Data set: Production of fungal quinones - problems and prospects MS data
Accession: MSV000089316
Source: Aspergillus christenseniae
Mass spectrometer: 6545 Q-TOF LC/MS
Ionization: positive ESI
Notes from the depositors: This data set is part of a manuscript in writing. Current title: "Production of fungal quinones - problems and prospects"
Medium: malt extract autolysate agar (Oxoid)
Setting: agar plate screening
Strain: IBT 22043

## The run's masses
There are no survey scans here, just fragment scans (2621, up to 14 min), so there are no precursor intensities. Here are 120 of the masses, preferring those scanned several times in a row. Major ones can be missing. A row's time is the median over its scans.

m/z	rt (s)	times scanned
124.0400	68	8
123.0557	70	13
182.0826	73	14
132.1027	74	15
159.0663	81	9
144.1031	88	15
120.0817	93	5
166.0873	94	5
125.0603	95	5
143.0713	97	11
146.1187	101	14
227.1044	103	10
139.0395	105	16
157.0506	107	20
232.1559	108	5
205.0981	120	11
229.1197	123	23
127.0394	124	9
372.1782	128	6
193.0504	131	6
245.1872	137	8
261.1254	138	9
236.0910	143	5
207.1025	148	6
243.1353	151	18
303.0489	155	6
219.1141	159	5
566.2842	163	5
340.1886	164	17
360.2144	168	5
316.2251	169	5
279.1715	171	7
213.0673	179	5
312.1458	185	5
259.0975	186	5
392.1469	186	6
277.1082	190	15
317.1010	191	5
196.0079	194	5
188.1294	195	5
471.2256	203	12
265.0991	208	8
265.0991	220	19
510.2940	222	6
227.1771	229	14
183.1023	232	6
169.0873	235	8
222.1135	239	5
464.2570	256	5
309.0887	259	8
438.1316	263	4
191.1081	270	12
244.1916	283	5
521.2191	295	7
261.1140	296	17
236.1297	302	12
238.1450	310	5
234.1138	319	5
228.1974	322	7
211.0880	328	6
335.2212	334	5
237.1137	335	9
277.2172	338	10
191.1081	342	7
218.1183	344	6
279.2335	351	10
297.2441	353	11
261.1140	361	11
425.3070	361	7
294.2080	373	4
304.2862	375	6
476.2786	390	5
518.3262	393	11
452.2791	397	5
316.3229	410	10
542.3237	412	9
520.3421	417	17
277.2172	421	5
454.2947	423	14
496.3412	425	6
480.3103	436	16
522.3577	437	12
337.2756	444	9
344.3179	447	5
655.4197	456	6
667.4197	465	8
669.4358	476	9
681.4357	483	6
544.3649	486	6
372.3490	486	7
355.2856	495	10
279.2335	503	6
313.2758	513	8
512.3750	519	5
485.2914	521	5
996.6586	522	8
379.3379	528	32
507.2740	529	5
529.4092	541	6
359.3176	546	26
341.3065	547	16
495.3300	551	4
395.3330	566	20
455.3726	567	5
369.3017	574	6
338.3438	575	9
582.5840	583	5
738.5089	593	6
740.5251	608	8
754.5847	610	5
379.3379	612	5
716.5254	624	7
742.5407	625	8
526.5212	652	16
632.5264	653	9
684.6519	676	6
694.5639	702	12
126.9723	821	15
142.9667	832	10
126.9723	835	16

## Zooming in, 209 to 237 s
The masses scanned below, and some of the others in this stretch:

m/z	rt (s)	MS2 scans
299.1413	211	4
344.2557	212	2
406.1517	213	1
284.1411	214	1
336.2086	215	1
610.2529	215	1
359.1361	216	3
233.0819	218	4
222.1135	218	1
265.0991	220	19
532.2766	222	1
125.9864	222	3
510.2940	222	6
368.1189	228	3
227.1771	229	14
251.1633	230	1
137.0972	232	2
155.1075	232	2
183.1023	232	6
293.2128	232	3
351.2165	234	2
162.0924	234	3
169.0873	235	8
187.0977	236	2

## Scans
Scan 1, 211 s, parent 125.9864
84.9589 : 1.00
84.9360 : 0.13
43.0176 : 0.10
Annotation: Reads as inorganic or metal-containing ion. A better scan would help confirm this.

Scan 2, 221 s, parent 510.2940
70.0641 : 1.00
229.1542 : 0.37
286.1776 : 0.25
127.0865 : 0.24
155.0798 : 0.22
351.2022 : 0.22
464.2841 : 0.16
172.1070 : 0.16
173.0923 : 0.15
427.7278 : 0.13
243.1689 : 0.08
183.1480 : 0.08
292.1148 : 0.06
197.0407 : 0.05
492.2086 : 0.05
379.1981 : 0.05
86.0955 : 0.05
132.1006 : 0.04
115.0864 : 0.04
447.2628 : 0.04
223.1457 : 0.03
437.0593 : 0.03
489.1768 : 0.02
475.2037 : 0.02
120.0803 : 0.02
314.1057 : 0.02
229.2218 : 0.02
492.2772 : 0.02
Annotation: C24H40N5O7+; most likely C24H39N5O7 as [M+H]+. No structure assigned. Class: Polypeptides.
Peak formulas, by exact mass: 70.0641 = C4H8N+; 86.0955 = C5H12N+; 115.0864 = C5H11N2O+; 127.0865 = C6H11N2O+; 132.1006 = C6H14NO2+; 155.0798 = C7H11N2O2+; 172.1070 = C7H14N3O2+; 183.1480 = C10H19N2O+; 229.1542 = C11H21N2O3+; 243.1689 = C12H23N2O3+; 286.1776 = C18H24NO2+; 292.1148 = C15H18NO5+; 379.1981 = C23H27N2O3+; 464.2841 = C23H38N5O5+

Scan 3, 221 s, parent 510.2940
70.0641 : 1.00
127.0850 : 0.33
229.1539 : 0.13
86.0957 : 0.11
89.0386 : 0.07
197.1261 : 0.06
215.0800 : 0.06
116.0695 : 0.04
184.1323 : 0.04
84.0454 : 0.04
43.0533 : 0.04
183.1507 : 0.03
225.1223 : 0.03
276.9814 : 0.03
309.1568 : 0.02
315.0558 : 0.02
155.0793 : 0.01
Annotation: Composition C24H40N5O7+; not identified further.
Peak formulas, by exact mass: 70.0641 = C4H8N+; 86.0957 = C5H12N+; 89.0386 = C7H5+; 116.0695 = C5H10NO2+; 127.0850 = C6H11N2O+; 197.1261 = C10H17N2O2+; 215.0800 = C12H11N2O2+; 229.1539 = C11H21N2O3+

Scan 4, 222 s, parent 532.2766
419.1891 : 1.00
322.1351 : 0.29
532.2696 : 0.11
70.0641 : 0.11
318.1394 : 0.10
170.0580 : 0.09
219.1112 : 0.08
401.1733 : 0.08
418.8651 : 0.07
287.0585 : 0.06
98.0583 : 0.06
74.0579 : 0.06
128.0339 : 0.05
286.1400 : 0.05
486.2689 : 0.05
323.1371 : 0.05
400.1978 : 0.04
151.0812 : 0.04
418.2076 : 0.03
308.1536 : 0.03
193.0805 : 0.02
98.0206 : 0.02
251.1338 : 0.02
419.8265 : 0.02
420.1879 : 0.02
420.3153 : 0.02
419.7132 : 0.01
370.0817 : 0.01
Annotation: Appears at about the same time as scan 2, and the two masses fit one molecule, C24H39N5O7, as [M+H]+ there and [M+Na]+ here. That would make the ion C24H39N5NaO7+.
Peak formulas, by exact mass: 70.0641 = C4H8N+; 128.0339 = C5H6NO3+; 170.0580 = C11H8NO+; 219.1112 = C12H15N2O2+; 532.2696 = C24H39N5NaO7+ precursor

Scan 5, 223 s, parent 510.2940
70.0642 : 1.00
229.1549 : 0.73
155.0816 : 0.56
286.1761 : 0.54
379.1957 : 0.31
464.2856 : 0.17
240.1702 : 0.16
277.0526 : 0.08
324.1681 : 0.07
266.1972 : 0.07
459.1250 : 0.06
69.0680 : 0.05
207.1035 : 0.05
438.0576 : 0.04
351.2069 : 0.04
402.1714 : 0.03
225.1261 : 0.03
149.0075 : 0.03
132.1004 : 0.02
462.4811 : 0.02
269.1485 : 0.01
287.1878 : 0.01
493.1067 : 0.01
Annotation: C24H40N5O7+; most likely C24H39N5O7 as [M+H]+. No structure assigned. Class: Polypeptides.
Peak formulas, by exact mass: 70.0642 = C4H8N+; 229.1549 = C14H19N3+•; 379.1957 = C18H27N4O5+; 464.2856 = C23H38N5O5+

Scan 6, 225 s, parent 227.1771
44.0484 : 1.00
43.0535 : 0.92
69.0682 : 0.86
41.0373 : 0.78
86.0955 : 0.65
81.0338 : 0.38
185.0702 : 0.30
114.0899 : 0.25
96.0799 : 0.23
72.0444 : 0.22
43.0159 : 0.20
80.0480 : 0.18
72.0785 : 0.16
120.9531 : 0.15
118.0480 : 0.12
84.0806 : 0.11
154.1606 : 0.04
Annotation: C12H23N2O2+; most likely C12H22N2O2 as [M+H]+. No structure assigned.
Peak formulas, by exact mass: 41.0373 = C3H5+; 43.0535 = C3H7+; 44.0484 = C2H6N+; 72.0444 = C3H6NO+; 80.0480 = C5H6N+; 81.0338 = C5H5O+; 84.0806 = C5H10N+; 86.0955 = C5H12N+; 96.0799 = C6H10N+; 114.0899 = C6H12NO+
Possible structures for C12H22N2O2 [M+H]+ (probability): Cyclo(L-leucyl-leucyl), CC(C)CC1NC(=O)C(CC(C)C)NC1=O (0.15); Cyclo-(Leu-Ile), CCC(C)C1N=C(O)C(CC(C)C)N=C1O (0.10); other (0.75)

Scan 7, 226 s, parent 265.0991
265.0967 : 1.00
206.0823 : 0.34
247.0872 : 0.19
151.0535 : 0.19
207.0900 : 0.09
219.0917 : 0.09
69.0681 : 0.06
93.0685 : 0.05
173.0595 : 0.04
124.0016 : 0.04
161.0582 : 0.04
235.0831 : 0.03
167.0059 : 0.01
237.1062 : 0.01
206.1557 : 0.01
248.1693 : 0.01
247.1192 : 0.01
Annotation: C16H13N2O2+; most likely C16H12N2O2 as [M+H]+. No structure assigned.
Peak formulas, by exact mass: 151.0535 = C12H7+; 161.0582 = C10H9O2+; 173.0595 = C11H9O2+; 206.0823 = C14H10N2+•; 207.0900 = C14H11N2+; 265.0967 = C16H13N2O2+ precursor
Possible structures for C16H12N2O2 [M+H]+ (probability): Perlolyrine, OCc1ccc(-c2nccc3c2[nH]c2ccccc23)o1 (0.40); [2-(9H-pyrido[3,4-b]indol-1-yl)furan-3-yl]methanol, OCc1ccoc1-c1nccc2c1[nH]c1ccccc12 (0.27); OCc1ccc(-c2nccc3[nH]c4ccccc4c23)o1 (0.08); [1-(furan-3-yl)-9H-pyrido[3,4-b]indol-7-yl]methanol, OCc1ccc2c(c1)[nH]c1c(-c3ccoc3)nccc12 (0.03); other (0.22)

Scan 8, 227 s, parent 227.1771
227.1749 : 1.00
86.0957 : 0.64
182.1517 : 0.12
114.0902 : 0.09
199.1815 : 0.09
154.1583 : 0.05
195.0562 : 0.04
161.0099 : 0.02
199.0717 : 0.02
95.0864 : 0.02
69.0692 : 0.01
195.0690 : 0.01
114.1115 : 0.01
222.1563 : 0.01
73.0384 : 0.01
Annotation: C12H23N2O2+; most likely C12H22N2O2 as [M+H]+. No structure assigned. Class: Carboxylic acids and derivatives.
Peak formulas, by exact mass: 86.0957 = C5H12N+; 114.0902 = C6H12NO+; 154.1583 = C10H20N+; 182.1517 = C11H20NO+; 227.1749 = C12H23N2O2+ precursor
Possible structures for C12H22N2O2 [M+H]+ (probability): Cyclo(L-leucyl-leucyl), CC(C)CC1NC(=O)C(CC(C)C)NC1=O (0.51); Cyclo-(Leu-Ile), CCC(C)C1N=C(O)C(CC(C)C)N=C1O (0.04); other (0.45)

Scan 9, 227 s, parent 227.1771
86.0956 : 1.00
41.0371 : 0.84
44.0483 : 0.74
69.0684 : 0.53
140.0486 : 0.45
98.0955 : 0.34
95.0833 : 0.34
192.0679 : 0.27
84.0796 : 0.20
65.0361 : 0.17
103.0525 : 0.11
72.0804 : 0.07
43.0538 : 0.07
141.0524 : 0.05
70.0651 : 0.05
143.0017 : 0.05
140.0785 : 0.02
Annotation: C12H23N2O2+; most likely C12H22N2O2 as [M+H]+. No structure assigned. Class: Carboxylic acids and derivatives.
Peak formulas, by exact mass: 43.0538 = C3H7+; 44.0483 = C2H6N+; 69.0684 = C5H9+; 70.0651 = C4H8N+; 72.0804 = C4H10N+; 84.0796 = C5H10N+; 86.0956 = C5H12N+; 98.0955 = C6H12N+; 103.0525 = C8H7+
Possible structures for C12H22N2O2 [M+H]+ (probability): Cyclo(L-leucyl-leucyl), CC(C)CC1NC(=O)C(CC(C)C)NC1=O (0.15); Cyclo-(Leu-Ile), CCC(C)C1N=C(O)C(CC(C)C)N=C1O (0.10); other (0.75)

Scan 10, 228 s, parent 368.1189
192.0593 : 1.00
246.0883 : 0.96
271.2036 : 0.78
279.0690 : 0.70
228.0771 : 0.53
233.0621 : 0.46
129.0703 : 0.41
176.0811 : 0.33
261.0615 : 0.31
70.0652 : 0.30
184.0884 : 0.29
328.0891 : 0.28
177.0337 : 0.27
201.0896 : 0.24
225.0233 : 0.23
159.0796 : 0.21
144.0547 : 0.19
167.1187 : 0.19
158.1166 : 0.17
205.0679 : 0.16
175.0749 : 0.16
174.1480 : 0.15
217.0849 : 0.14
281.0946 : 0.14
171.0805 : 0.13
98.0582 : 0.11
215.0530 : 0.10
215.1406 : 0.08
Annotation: Fragments with one fitting formula: 174.1480 C9H20NO2+, 158.1166 C8H16NO2+, 70.0652 C4H8N+.

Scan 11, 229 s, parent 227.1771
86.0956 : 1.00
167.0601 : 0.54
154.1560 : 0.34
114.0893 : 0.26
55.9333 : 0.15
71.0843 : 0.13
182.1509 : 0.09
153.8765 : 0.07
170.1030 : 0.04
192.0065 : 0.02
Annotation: Composition C12H23N2O2+; not identified further. A better scan would help confirm this. Much of the strong signal is not assigned to this ion.

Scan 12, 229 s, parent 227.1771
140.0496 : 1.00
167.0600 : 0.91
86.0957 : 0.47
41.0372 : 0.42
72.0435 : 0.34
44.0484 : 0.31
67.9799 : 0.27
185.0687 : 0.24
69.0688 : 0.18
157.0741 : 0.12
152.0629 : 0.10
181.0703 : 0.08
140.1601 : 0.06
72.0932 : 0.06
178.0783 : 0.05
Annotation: Composition C12H23N2O2+; not identified further. A better scan would help confirm this. Much of the strong signal is not assigned to this ion.

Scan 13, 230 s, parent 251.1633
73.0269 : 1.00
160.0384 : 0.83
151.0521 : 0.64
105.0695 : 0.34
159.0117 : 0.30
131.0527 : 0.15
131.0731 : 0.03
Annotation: Fragments with one fitting formula: 105.0695 C8H9+, 73.0269 C3H5O2+.

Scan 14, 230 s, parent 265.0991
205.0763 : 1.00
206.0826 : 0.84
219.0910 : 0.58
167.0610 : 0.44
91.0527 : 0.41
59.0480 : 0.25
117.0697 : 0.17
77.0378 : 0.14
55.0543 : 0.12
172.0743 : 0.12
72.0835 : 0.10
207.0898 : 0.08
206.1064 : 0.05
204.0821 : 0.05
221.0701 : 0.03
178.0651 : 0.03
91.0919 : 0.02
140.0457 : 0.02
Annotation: Composition C16H13N2O2+; not identified further.
Peak formulas, by exact mass: 55.0543 = C4H7+; 77.0378 = C6H5+; 91.0527 = C7H7+; 117.0697 = C9H9+; 172.0743 = C11H10NO+; 206.0826 = C14H10N2+•; 207.0898 = C14H11N2+; 219.0910 = C15H11N2+

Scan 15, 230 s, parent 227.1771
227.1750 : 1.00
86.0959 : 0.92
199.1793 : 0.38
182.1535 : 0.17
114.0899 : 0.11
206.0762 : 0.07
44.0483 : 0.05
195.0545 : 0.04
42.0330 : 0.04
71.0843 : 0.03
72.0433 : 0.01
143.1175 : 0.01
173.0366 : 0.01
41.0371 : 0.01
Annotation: C12H23N2O2+; most likely C12H22N2O2 as [M+H]+. No structure assigned. Class: Carboxylic acids and derivatives.
Peak formulas, by exact mass: 42.0330 = C2H4N+; 44.0483 = C2H6N+; 86.0959 = C5H12N+; 114.0899 = C6H12NO+; 182.1535 = C11H20NO+; 199.1793 = C11H23N2O+; 227.1750 = C12H23N2O2+ precursor
Possible structures for C12H22N2O2 [M+H]+ (probability): Cyclo(L-leucyl-leucyl), CC(C)CC1NC(=O)C(CC(C)C)NC1=O (0.51); Cyclo-(Leu-Ile), CCC(C)C1N=C(O)C(CC(C)C)N=C1O (0.04); other (0.45)

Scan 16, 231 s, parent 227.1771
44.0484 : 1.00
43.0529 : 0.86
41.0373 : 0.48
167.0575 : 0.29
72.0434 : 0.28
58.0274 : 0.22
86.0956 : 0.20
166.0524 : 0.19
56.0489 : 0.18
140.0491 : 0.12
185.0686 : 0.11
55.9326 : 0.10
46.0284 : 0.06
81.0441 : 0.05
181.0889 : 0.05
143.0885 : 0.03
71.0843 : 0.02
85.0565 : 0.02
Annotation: Composition C12H23N2O2+; not identified further. A better scan would help confirm this.

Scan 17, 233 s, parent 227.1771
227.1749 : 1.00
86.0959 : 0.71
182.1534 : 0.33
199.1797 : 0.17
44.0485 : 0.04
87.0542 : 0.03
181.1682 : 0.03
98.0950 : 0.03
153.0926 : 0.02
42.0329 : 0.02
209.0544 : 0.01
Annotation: Composition C12H23N2O2+; not identified further.
Peak formulas, by exact mass: 44.0485 = C2H6N+; 86.0959 = C5H12N+; 87.0542 = C3H7N2O+; 98.0950 = C6H12N+; 181.1682 = C11H21N2+; 182.1534 = C11H20NO+; 199.1797 = C11H23N2O+; 227.1749 = C12H23N2O2+ precursor

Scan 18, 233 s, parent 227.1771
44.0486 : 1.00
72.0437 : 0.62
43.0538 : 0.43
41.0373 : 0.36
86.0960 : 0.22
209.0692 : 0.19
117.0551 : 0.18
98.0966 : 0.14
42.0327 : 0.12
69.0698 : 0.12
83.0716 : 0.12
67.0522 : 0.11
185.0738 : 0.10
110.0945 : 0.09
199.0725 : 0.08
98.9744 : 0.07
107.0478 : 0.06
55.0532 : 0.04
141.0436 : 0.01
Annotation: C12H23N2O2+; most likely C12H22N2O2 as [M+H]+. No structure assigned. Class: Carboxylic acids and derivatives.
Peak formulas, by exact mass: 41.0373 = C3H5+; 42.0327 = C2H4N+; 43.0538 = C3H7+; 44.0486 = C2H6N+; 55.0532 = C4H7+; 69.0698 = C5H9+; 72.0437 = C3H6NO+; 86.0960 = C5H12N+; 98.0966 = C6H12N+; 107.0478 = C7H7O+
Possible structures for C12H22N2O2 [M+H]+ (probability): Cyclo(L-leucyl-leucyl), CC(C)CC1NC(=O)C(CC(C)C)NC1=O (0.15); Cyclo-(Leu-Ile), CCC(C)C1N=C(O)C(CC(C)C)N=C1O (0.10); other (0.75)

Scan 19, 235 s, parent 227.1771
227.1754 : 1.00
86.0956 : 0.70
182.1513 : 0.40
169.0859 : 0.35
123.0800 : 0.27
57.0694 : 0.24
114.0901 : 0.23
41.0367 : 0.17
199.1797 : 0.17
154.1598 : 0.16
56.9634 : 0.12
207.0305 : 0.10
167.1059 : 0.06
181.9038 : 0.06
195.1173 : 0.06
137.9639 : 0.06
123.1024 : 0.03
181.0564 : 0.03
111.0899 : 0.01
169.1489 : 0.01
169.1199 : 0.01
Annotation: C12H23N2O2+; most likely C12H22N2O2 as [M+H]+. No structure assigned. Class: Carboxylic acids and derivatives.
Peak formulas, by exact mass: 57.0694 = C4H9+; 86.0956 = C5H12N+; 114.0901 = C6H12NO+; 123.0800 = C8H11O+; 167.1059 = C10H15O2+; 199.1797 = C11H23N2O+; 227.1754 = C12H23N2O2+ precursor
Possible structures (probability): Cyclo(L-leucyl-leucyl), CC(C)CC1NC(=O)C(CC(C)C)NC1=O as [M+H]+ (0.28); Cyclo-(Leu-Ile), CCC(C)C1N=C(O)C(CC(C)C)N=C1O as [M+H]+ (0.25); Leucylleucine, CC(C)CC(N)C(=O)NC(CC(C)C)C(=O)O as [M+H-H2O]+ (0.08); other (0.39)

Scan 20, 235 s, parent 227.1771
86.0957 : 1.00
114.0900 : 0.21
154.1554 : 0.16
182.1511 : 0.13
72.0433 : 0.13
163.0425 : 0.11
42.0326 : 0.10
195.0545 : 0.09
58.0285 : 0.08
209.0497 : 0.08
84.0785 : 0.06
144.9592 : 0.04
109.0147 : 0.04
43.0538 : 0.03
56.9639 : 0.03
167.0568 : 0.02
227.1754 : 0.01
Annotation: C12H23N2O2+; most likely C12H22N2O2 as [M+H]+. No structure assigned. Class: Carboxylic acids and derivatives.
Peak formulas, by exact mass: 42.0326 = C2H4N+; 58.0285 = C2H4NO+; 72.0433 = C3H6NO+; 86.0957 = C5H12N+; 114.0900 = C6H12NO+; 227.1754 = C12H23N2O2+ precursor
Possible structures for C12H22N2O2 [M+H]+ (probability): Cyclo(L-leucyl-leucyl), CC(C)CC1NC(=O)C(CC(C)C)NC1=O (0.33); Cyclo-(Leu-Ile), CCC(C)C1N=C(O)C(CC(C)C)N=C1O (0.10); cyclo(L-isoleucyl-isoleucyl), CCC(C)C1NC(=O)C(C(C)CC)NC1=O (0.06); other (0.51)

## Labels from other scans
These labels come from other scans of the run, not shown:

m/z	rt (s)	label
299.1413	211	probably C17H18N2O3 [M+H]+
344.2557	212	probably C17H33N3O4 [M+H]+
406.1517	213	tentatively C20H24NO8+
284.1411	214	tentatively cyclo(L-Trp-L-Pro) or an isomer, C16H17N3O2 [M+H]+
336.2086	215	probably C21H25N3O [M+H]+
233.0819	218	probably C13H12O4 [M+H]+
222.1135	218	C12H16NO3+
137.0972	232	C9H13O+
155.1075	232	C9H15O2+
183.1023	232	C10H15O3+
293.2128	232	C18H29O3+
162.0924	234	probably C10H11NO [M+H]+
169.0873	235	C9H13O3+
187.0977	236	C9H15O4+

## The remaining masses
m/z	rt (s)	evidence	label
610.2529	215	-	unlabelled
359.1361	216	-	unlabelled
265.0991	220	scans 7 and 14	probably C16H12N2O2 [M+H]+
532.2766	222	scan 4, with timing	probably [M+Na]+ of the molecule that gives 510.2940 (C24H39N5O7)
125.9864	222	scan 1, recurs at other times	probably an inorganic or metal-containing ion (perhaps background, or a peak's tail)
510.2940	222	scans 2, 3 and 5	probably C24H39N5O7 [M+H]+
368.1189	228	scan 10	unlabelled
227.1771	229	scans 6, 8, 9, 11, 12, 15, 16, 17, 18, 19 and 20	probably C12H22N2O2 [M+H]+
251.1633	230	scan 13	unlabelled
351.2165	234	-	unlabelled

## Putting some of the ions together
- At 222 s, 2 masses probably come from one molecule, C24H39N5O7: 510.2940 [M+H]+ and 532.2766 [M+Na]+.